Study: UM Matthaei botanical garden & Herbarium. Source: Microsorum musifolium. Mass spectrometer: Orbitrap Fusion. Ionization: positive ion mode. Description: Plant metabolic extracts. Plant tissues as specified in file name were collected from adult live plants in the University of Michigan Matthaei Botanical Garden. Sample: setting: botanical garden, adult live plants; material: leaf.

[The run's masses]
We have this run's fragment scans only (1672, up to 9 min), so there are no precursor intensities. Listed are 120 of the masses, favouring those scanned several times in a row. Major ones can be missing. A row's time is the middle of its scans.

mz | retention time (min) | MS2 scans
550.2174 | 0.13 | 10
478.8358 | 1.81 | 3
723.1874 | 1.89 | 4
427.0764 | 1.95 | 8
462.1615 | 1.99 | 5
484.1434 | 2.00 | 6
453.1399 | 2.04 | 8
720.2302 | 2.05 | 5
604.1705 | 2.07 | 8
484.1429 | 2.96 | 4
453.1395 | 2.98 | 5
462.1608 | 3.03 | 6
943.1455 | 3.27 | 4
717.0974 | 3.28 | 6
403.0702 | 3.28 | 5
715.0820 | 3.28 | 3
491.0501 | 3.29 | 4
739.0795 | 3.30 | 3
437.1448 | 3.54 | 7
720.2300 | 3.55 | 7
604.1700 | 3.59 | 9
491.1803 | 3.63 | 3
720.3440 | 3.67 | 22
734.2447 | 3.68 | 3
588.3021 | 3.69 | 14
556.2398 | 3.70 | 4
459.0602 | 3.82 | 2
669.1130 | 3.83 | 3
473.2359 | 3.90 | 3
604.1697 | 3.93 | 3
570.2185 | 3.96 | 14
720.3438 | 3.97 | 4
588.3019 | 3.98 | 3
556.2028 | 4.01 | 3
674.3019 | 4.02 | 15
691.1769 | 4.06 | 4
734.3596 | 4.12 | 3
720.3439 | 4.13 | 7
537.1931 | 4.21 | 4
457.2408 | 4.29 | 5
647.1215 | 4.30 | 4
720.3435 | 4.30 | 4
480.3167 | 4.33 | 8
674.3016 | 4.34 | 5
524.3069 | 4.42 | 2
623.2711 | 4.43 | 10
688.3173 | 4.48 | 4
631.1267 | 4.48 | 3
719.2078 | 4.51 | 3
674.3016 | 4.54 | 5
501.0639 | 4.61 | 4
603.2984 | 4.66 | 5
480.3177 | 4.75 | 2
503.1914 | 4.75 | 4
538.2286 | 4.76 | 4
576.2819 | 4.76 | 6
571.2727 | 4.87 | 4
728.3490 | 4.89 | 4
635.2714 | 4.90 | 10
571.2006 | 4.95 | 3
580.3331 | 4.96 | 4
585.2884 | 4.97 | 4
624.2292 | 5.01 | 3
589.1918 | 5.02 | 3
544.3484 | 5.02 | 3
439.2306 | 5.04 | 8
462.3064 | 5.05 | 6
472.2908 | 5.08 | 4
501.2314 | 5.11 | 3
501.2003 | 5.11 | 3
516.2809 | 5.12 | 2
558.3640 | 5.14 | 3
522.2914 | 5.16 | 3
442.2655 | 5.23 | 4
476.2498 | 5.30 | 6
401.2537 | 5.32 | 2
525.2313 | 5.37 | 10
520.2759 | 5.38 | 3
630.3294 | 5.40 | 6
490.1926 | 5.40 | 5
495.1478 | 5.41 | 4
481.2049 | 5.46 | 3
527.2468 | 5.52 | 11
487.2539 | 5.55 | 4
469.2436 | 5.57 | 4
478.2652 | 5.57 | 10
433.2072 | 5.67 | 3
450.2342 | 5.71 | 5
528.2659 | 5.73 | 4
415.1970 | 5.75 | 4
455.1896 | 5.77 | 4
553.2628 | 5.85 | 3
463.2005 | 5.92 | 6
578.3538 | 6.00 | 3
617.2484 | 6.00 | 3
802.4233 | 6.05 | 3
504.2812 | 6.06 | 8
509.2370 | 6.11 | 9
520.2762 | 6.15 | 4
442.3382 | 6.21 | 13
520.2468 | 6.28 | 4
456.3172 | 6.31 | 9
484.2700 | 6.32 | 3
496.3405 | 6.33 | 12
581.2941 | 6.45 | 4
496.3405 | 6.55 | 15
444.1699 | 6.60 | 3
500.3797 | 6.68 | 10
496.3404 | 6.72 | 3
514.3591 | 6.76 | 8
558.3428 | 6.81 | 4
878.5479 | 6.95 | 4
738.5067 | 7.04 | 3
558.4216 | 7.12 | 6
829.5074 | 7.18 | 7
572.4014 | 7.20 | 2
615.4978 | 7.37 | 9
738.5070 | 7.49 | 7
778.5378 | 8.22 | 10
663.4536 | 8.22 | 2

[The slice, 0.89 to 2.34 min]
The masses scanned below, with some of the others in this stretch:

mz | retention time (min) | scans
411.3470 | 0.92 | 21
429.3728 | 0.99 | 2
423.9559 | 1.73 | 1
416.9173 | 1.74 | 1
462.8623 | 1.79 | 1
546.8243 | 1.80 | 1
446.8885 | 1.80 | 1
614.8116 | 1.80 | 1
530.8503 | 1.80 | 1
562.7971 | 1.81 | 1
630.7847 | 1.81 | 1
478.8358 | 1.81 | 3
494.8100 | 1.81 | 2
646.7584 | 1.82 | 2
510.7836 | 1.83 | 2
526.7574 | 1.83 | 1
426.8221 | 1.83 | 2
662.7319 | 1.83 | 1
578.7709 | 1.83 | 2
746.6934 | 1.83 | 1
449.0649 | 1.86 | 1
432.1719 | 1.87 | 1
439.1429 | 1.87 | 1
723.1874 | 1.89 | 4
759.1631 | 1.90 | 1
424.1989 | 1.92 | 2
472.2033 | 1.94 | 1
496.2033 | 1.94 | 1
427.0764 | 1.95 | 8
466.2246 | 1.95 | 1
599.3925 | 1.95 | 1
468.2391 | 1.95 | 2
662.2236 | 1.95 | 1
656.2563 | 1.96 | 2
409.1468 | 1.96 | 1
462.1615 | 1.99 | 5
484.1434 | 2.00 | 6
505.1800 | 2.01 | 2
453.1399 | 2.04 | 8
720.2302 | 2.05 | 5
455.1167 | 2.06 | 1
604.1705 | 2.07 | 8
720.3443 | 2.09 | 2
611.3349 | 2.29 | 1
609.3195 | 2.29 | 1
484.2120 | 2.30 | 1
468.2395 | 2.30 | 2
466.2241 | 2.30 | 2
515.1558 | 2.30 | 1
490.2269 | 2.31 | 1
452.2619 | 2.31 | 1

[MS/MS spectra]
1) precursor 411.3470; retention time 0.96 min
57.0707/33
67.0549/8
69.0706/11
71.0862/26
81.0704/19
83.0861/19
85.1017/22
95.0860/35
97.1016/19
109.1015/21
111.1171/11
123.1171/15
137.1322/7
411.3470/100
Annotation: Ion C25H47O4+, likely [M+H-H2O]+ of C25H48O5; structure open. (p = 0.93).
Assigned peaks: 411.3470 = precursor | 137.1322 = C10H17+ | 123.1171 = C9H15+ | 111.1171 = C8H15+ | 109.1015 = C8H13+ | 97.1016 = C7H13+ | 95.0860 = C7H11+ | 85.1017 = C6H13+ | 83.0861 = C6H11+ | 81.0704 = C6H9+ | 71.0862 = C5H11+ | 69.0706 = C5H9+ | 67.0549 = C5H7+ | 57.0707 = C4H9+

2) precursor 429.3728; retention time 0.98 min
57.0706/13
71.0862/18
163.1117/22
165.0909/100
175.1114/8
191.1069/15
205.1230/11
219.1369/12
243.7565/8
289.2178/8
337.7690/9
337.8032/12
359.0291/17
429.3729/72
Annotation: Composition C29H49O2+; not identified further. (p = 0.93).
Assigned peaks: 429.3729 = precursor | 205.1230 = C13H17O2+ | 191.1069 = C12H15O2+ | 175.1114 = C12H15O+ | 165.0909 = C10H13O2+ | 163.1117 = C11H15O+ | 71.0862 = C5H11+ | 57.0706 = C4H9+

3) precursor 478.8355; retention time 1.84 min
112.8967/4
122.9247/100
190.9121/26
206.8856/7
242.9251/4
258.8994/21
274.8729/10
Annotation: Reads as inorganic or metal-containing ion. (p = 0.80)

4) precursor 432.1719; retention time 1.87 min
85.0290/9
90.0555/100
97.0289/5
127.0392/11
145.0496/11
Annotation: Formula candidates: C15H30NO13+, score 0.82. Assuming C15H30NO13+: fragments: 145.0496 C6H9O4+, 127.0392 C6H7O3+, 97.0289 C5H5O2+, 85.0290 C4H5O2+.

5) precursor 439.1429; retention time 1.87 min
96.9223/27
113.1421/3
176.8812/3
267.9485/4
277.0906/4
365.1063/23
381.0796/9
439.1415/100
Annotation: Ion C15H28NaO13+, likely [M+Na]+ of C15H28O13; structure open.

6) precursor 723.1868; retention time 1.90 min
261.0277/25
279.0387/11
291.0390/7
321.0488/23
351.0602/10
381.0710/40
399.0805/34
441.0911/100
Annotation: Formula C23H38N4O20S ([M+H]+), rings plus double bonds: 7. No structure assigned.
Assigned peaks: 261.0277 = C6H13O9S+

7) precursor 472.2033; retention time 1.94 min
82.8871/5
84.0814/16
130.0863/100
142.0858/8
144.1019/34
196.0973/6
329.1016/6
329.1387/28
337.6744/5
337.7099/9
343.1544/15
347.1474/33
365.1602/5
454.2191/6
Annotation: Tentative composition C18H34NO13+. A better scan would help confirm this. (p = 0.72).
Structure candidates for C18H33NO13 [M+H]+, most likely first: CC1OC(OC2C(CO)OC(OC3C(O)C(O)C(N)C3CO)C(O)C2O)C(O)C(O)C1O 13% | CC1OC(OC2C(CO)OC(OC3C(CO)NC(CO)C3O)C(O)C2O)C(O)C(O)C1O 3% | something else 84%
Assigned peaks: 196.0973 = C10H14NO3+ | 144.1019 = C7H14NO2+ | 142.0858 = C7H12NO2+ | 130.0863 = C6H12NO2+ | 84.0814 = C5H10N+

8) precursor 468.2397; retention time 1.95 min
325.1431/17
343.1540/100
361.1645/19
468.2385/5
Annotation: Formula candidates: C27H34NO6+, score 0.29.

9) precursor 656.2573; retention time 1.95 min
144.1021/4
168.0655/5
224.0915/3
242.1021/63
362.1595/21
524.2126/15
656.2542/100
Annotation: Tentative composition C30H42NO15+. A better scan would help confirm this. (p = 0.70).
Assigned peaks: 656.2542 = precursor | 524.2126 = C25H34NO11+ | 362.1595 = C19H24NO6+ | 242.1021 = C11H16NO5+ | 224.0915 = C11H14NO4+ | 168.0655 = C8H10NO3+

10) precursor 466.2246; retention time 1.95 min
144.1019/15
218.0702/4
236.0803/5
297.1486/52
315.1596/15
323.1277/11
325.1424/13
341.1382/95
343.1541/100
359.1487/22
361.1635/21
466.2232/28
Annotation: Fragments with one fitting formula: 144.1019 C7H14NO2+. Formula candidates: C27H32NO6+, score 0.18.

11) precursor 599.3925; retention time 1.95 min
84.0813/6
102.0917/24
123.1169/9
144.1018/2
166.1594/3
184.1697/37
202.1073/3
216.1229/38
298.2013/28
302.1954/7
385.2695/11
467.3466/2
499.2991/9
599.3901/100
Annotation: Tentative composition C31H55N2O9+. (p = 0.67).
Assigned peaks: 599.3901 = precursor | 467.3466 = C26H47N2O5+ | 385.2695 = C20H37N2O5+ | 302.1954 = C15H28NO5+ | 298.2013 = C16H28NO4+ | 216.1229 = C10H18NO4+ | 202.1073 = C9H16NO4+ | 184.1697 = C11H22NO+ | 166.1594 = C11H20N+ | 144.1018 = C7H14NO2+ | 123.1169 = C9H15+ | 102.0917 = C5H12NO+ | 84.0813 = C5H10N+

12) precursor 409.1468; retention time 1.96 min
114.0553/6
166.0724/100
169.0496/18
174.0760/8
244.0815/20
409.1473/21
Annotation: Formula candidates: C16H21N6O7+, score 0.63. If right, neutral C16H20N6O7, [M+H]+. Assuming C16H21N6O7+: fragments: 244.0815 C10H14NO6+, 174.0760 C7H12NO4+, 169.0496 C8H9O4+, 166.0724 C6H8N5O+, 114.0553 C5H8NO2+.

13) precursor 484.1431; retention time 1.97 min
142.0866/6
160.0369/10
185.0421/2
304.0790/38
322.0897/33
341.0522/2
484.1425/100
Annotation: Ion C19H27NNaO12+, likely [M+Na]+ of C19H27NO12; structure open. (p = 0.98). Class: Benzene and substituted derivatives.
Structure candidates for C19H27NO12 [M+Na]+, most likely first: Nc1ccc(C(=O)OCC2(OC3OC(CO)C(O)C(O)C3O)OC(CO)C(O)C2O)cc1 10% | Nc1ccc(C(=O)OCC2OC(OC3(CO)OC(CO)C(O)C3O)C(O)C(O)C2O)cc1 8% | something else 82%
Assigned peaks: 484.1425 = precursor | 322.0897 = C13H17NNaO7+ | 304.0790 = C13H15NNaO6+ | 185.0421 = C6H10NaO5+ | 160.0369 = C7H7NNaO2+ | 142.0866 = C7H12NO2+

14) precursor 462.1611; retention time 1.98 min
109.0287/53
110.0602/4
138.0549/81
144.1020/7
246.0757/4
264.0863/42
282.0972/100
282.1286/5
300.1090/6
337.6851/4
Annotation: Comes out with scan 13, and together they fit one molecule, C19H27NO12, as [M+Na]+ there and [M+H]+ here. That would make the ion C19H28NO12+.
Assigned peaks: 300.1090 = C13H18NO7+ | 282.0972 = C13H16NO6+ | 264.0863 = C13H14NO5+ | 246.0757 = C13H12NO4+ | 144.1020 = C7H14NO2+ | 138.0549 = C7H8NO2+ | 110.0602 = C6H8NO+ | 109.0287 = C6H5O2+

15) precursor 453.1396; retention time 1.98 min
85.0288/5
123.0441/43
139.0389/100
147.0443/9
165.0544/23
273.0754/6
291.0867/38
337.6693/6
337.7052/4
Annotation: Tentatively Catechin 7-O-glucopyranoside, OCC1OC(Oc2cc(O)c3c(c2)OC(c2ccc(O)c(O)c2)C(O)C3)C(O)C(O)C1O or a related isomer (C21H24O11, [M+H]+). (p = 0.53).
Structure candidates for C21H24O11 [M+H]+, most likely first: Catechin 7-O-glucopyranoside, OCC1OC(Oc2cc(O)c3c(c2)OC(c2ccc(O)c(O)c2)C(O)C3)C(O)C(O)C1O 31% | Catechin-5-O-glucoside, OCC1OC(Oc2cc(O)cc3c2CC(O)C(c2ccc(O)c(O)c2)O3)C(O)C(O)C1O 17% | Catechin 4'-O-glucopyranoside, OCC1OC(Oc2ccc(C3Oc4cc(O)cc(O)c4CC3O)cc2O)C(O)C(O)C1O 7% | Catechin 3'-glucoside, OCC1OC(Oc2cc(C3Oc4cc(O)cc(O)c4CC3O)ccc2O)C(O)C(O)C1O 5% | something else 40%
Assigned peaks: 291.0867 = C15H15O6+ | 273.0754 = C15H13O5+ | 165.0544 = C9H9O3+ | 147.0443 = C9H7O2+ | 139.0389 = C7H7O3+ | 123.0441 = C7H7O2+ | 85.0288 = C4H5O2+

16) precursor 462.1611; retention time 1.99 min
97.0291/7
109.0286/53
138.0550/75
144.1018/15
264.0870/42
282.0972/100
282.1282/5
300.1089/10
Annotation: Elutes with scan 13, and the two masses fit one molecule, C19H27NO12, as [M+Na]+ there and [M+H]+ here. The ion is then C19H28NO12+.
Assigned peaks: 300.1089 = C13H18NO7+ | 282.0972 = C13H16NO6+ | 264.0870 = C13H14NO5+ | 144.1018 = C7H14NO2+ | 138.0550 = C7H8NO2+ | 109.0286 = C6H5O2+ | 97.0291 = C5H5O2+

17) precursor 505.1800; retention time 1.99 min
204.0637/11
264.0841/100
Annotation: Tentative composition C22H30N2NaO10+. (p = 0.81).
Assigned peaks: 264.0841 = C11H15NNaO5+ | 204.0637 = C9H11NNaO3+

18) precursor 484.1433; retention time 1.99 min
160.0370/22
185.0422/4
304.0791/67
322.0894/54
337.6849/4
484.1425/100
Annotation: Ion C19H27NNaO12+, likely [M+Na]+ of C19H27NO12; structure open. (p = 0.98).
Structure candidates for C19H27NO12 [M+Na]+, most likely first: Nc1ccc(C(=O)OCC2(OC3OC(CO)C(O)C(O)C3O)OC(CO)C(O)C2O)cc1 10% | Nc1ccc(C(=O)OCC2OC(OC3(CO)OC(CO)C(O)C3O)C(O)C(O)C2O)cc1 8% | something else 82%
Assigned peaks: 484.1425 = precursor | 322.0894 = C13H17NNaO7+ | 304.0791 = C13H15NNaO6+ | 185.0422 = C6H10NaO5+ | 160.0370 = C7H7NNaO2+

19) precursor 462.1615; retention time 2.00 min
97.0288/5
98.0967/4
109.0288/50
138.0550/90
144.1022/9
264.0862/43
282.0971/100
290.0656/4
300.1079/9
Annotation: Elutes with scan 13, and together they fit one molecule, C19H27NO12, as [M+Na]+ there and [M+H]+ here. The ion is then C19H28NO12+.
Assigned peaks: 300.1079 = C13H18NO7+ | 282.0971 = C13H16NO6+ | 264.0862 = C13H14NO5+ | 144.1022 = C7H14NO2+ | 138.0550 = C7H8NO2+ | 109.0288 = C6H5O2+ | 98.0967 = C6H12N+ | 97.0288 = C5H5O2+

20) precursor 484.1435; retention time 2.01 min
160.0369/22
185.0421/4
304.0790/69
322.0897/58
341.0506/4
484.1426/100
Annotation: Ion C19H27NNaO12+, likely [M+Na]+ of C19H27NO12; structure open. (p = 0.98).
Structure candidates for C19H27NO12 [M+Na]+, most likely first: Nc1ccc(C(=O)OCC2(OC3OC(CO)C(O)C(O)C3O)OC(CO)C(O)C2O)cc1 10% | Nc1ccc(C(=O)OCC2OC(OC3(CO)OC(CO)C(O)C3O)C(O)C(O)C2O)cc1 8% | something else 82%
Assigned peaks: 484.1426 = precursor | 341.0506 = C14H13O10+ | 322.0897 = C13H17NNaO7+ | 304.0790 = C13H15NNaO6+ | 185.0421 = C6H10NaO5+ | 160.0369 = C7H7NNaO2+

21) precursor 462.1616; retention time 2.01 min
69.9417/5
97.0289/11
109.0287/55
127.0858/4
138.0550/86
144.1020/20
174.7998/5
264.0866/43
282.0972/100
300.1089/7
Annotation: Elutes with scan 13, and the two masses fit one molecule, C19H27NO12, as [M+Na]+ there and [M+H]+ here. The ion is then C19H28NO12+.
Assigned peaks: 300.1089 = C13H18NO7+ | 282.0972 = C13H16NO6+ | 264.0866 = C13H14NO5+ | 144.1020 = C7H14NO2+ | 138.0550 = C7H8NO2+ | 109.0287 = C6H5O2+ | 97.0289 = C5H5O2+

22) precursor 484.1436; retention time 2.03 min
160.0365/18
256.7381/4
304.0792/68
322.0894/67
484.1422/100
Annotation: Ion C19H27NNaO12+, likely [M+Na]+ of C19H27NO12; structure open. (p = 0.98).
Structure candidates for C19H27NO12 [M+Na]+, most likely first: Nc1ccc(C(=O)OCC2(OC3OC(CO)C(O)C(O)C3O)OC(CO)C(O)C2O)cc1 10% | Nc1ccc(C(=O)OCC2OC(OC3(CO)OC(CO)C(O)C3O)C(O)C(O)C2O)cc1 8% | something else 82%
Assigned peaks: 484.1422 = precursor | 322.0894 = C13H17NNaO7+ | 304.0792 = C13H15NNaO6+ | 160.0365 = C7H7NNaO2+

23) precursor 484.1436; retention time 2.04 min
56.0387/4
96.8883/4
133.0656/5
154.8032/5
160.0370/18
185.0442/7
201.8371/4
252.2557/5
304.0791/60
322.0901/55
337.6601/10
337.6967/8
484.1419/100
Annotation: Ion C19H27NNaO12+, likely [M+Na]+ of C19H27NO12; structure open. (p = 0.95).
Structure candidates for C19H27NO12 [M+Na]+, most likely first: Nc1ccc(C(=O)OCC2(OC3OC(CO)C(O)C(O)C3O)OC(CO)C(O)C2O)cc1 10% | Nc1ccc(C(=O)OCC2OC(OC3(CO)OC(CO)C(O)C3O)C(O)C(O)C2O)cc1 8% | something else 82%
Assigned peaks: 484.1419 = precursor | 322.0901 = C13H17NNaO7+ | 304.0791 = C13H15NNaO6+ | 185.0442 = C8H9O5+ | 160.0370 = C7H7NNaO2+ | 133.0656 = C9H9O+

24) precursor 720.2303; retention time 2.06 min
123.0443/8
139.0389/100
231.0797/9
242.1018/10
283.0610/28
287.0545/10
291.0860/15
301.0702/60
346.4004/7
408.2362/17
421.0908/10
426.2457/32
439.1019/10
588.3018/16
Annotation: Fragments with one fitting formula: 139.0389 C7H7O3+, 123.0443 C7H7O2+.

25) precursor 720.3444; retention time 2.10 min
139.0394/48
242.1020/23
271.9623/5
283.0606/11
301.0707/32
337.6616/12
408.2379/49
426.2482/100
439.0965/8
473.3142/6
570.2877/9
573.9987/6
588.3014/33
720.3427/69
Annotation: Neutral losses: C5H8O4 to 588.3014. Formula candidates: C33H54NO16+, score 0.73. Assuming C33H54NO16+: fragments: 588.3014 C28H46NO12+, 426.2482 C22H36NO7+, 408.2379 C22H34NO6+, 301.0707 C16H13O6+, 283.0606 C16H11O5+, 242.1020 C11H16NO5+, 139.0394 C7H7O3+.

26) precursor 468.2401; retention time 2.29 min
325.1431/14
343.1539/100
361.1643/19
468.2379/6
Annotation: Formula candidates: C27H34NO6+, score 0.21.

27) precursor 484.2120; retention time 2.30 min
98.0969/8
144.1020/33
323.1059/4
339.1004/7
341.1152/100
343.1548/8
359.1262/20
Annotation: Fragments with one fitting formula: 144.1020 C7H14NO2+, 98.0969 C6H12N+.

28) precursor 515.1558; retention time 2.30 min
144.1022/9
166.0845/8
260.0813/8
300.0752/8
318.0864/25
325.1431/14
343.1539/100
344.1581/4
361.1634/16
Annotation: Fragments with one fitting formula: 144.1022 C7H14NO2+. Formula candidates: C24H29ClN2NaO7+, score 0.14.

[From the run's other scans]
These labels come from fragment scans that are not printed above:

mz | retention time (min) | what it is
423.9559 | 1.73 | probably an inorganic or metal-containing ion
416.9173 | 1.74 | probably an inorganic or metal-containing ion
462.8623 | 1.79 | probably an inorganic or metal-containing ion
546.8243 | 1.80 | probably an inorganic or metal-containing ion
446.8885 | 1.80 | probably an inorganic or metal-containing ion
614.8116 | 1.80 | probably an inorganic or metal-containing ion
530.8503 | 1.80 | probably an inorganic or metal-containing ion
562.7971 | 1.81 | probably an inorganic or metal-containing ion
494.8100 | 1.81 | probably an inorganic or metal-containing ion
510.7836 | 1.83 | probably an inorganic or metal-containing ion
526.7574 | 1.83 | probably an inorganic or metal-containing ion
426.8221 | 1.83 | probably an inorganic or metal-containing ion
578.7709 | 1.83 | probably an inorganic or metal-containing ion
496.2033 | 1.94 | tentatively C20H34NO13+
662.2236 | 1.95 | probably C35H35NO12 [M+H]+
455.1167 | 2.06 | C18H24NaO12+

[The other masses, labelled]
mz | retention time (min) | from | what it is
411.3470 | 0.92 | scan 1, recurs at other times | probably C25H48O5 [M+H-H2O]+ (perhaps background, or a peak's tail)
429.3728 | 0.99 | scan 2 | C29H49O2+
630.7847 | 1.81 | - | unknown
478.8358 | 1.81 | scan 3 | probably an inorganic or metal-containing ion
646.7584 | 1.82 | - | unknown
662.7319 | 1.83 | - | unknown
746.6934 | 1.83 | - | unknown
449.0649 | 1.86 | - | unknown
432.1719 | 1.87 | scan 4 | unknown
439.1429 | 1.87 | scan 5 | probably C15H28O13 [M+Na]+
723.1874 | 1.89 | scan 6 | probably C23H38N4O20S [M+H]+
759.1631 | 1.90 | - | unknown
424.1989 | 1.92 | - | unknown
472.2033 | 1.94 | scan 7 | tentatively C18H34NO13+
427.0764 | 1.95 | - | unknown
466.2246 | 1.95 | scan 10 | unknown
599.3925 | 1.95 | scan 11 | tentatively C31H55N2O9+
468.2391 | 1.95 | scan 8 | unknown
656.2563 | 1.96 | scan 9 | tentatively C30H42NO15+
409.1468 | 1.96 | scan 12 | unknown
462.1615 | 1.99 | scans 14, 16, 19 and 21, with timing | probably [M+H]+ of the molecule that gives 484.1434 (C19H27NO12)
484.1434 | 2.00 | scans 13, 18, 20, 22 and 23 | probably C19H27NO12 [M+Na]+
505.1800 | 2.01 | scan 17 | tentatively C22H30N2NaO10+
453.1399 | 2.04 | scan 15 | tentatively Catechin 7-O-glucopyranoside or an isomer, C21H24O11 [M+H]+
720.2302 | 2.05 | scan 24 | unknown
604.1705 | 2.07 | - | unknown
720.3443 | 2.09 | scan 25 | unknown
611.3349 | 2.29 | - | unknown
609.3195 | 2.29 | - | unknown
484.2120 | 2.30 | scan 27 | unknown
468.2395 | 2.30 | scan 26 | unknown
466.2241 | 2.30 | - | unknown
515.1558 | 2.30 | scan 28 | unknown
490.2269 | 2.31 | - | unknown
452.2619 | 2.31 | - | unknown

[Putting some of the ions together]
- At 2.00 min, 2 masses probably come from one molecule, C19H27NO12: 484.1434 [M+Na]+ and 462.1615 [M+H]+.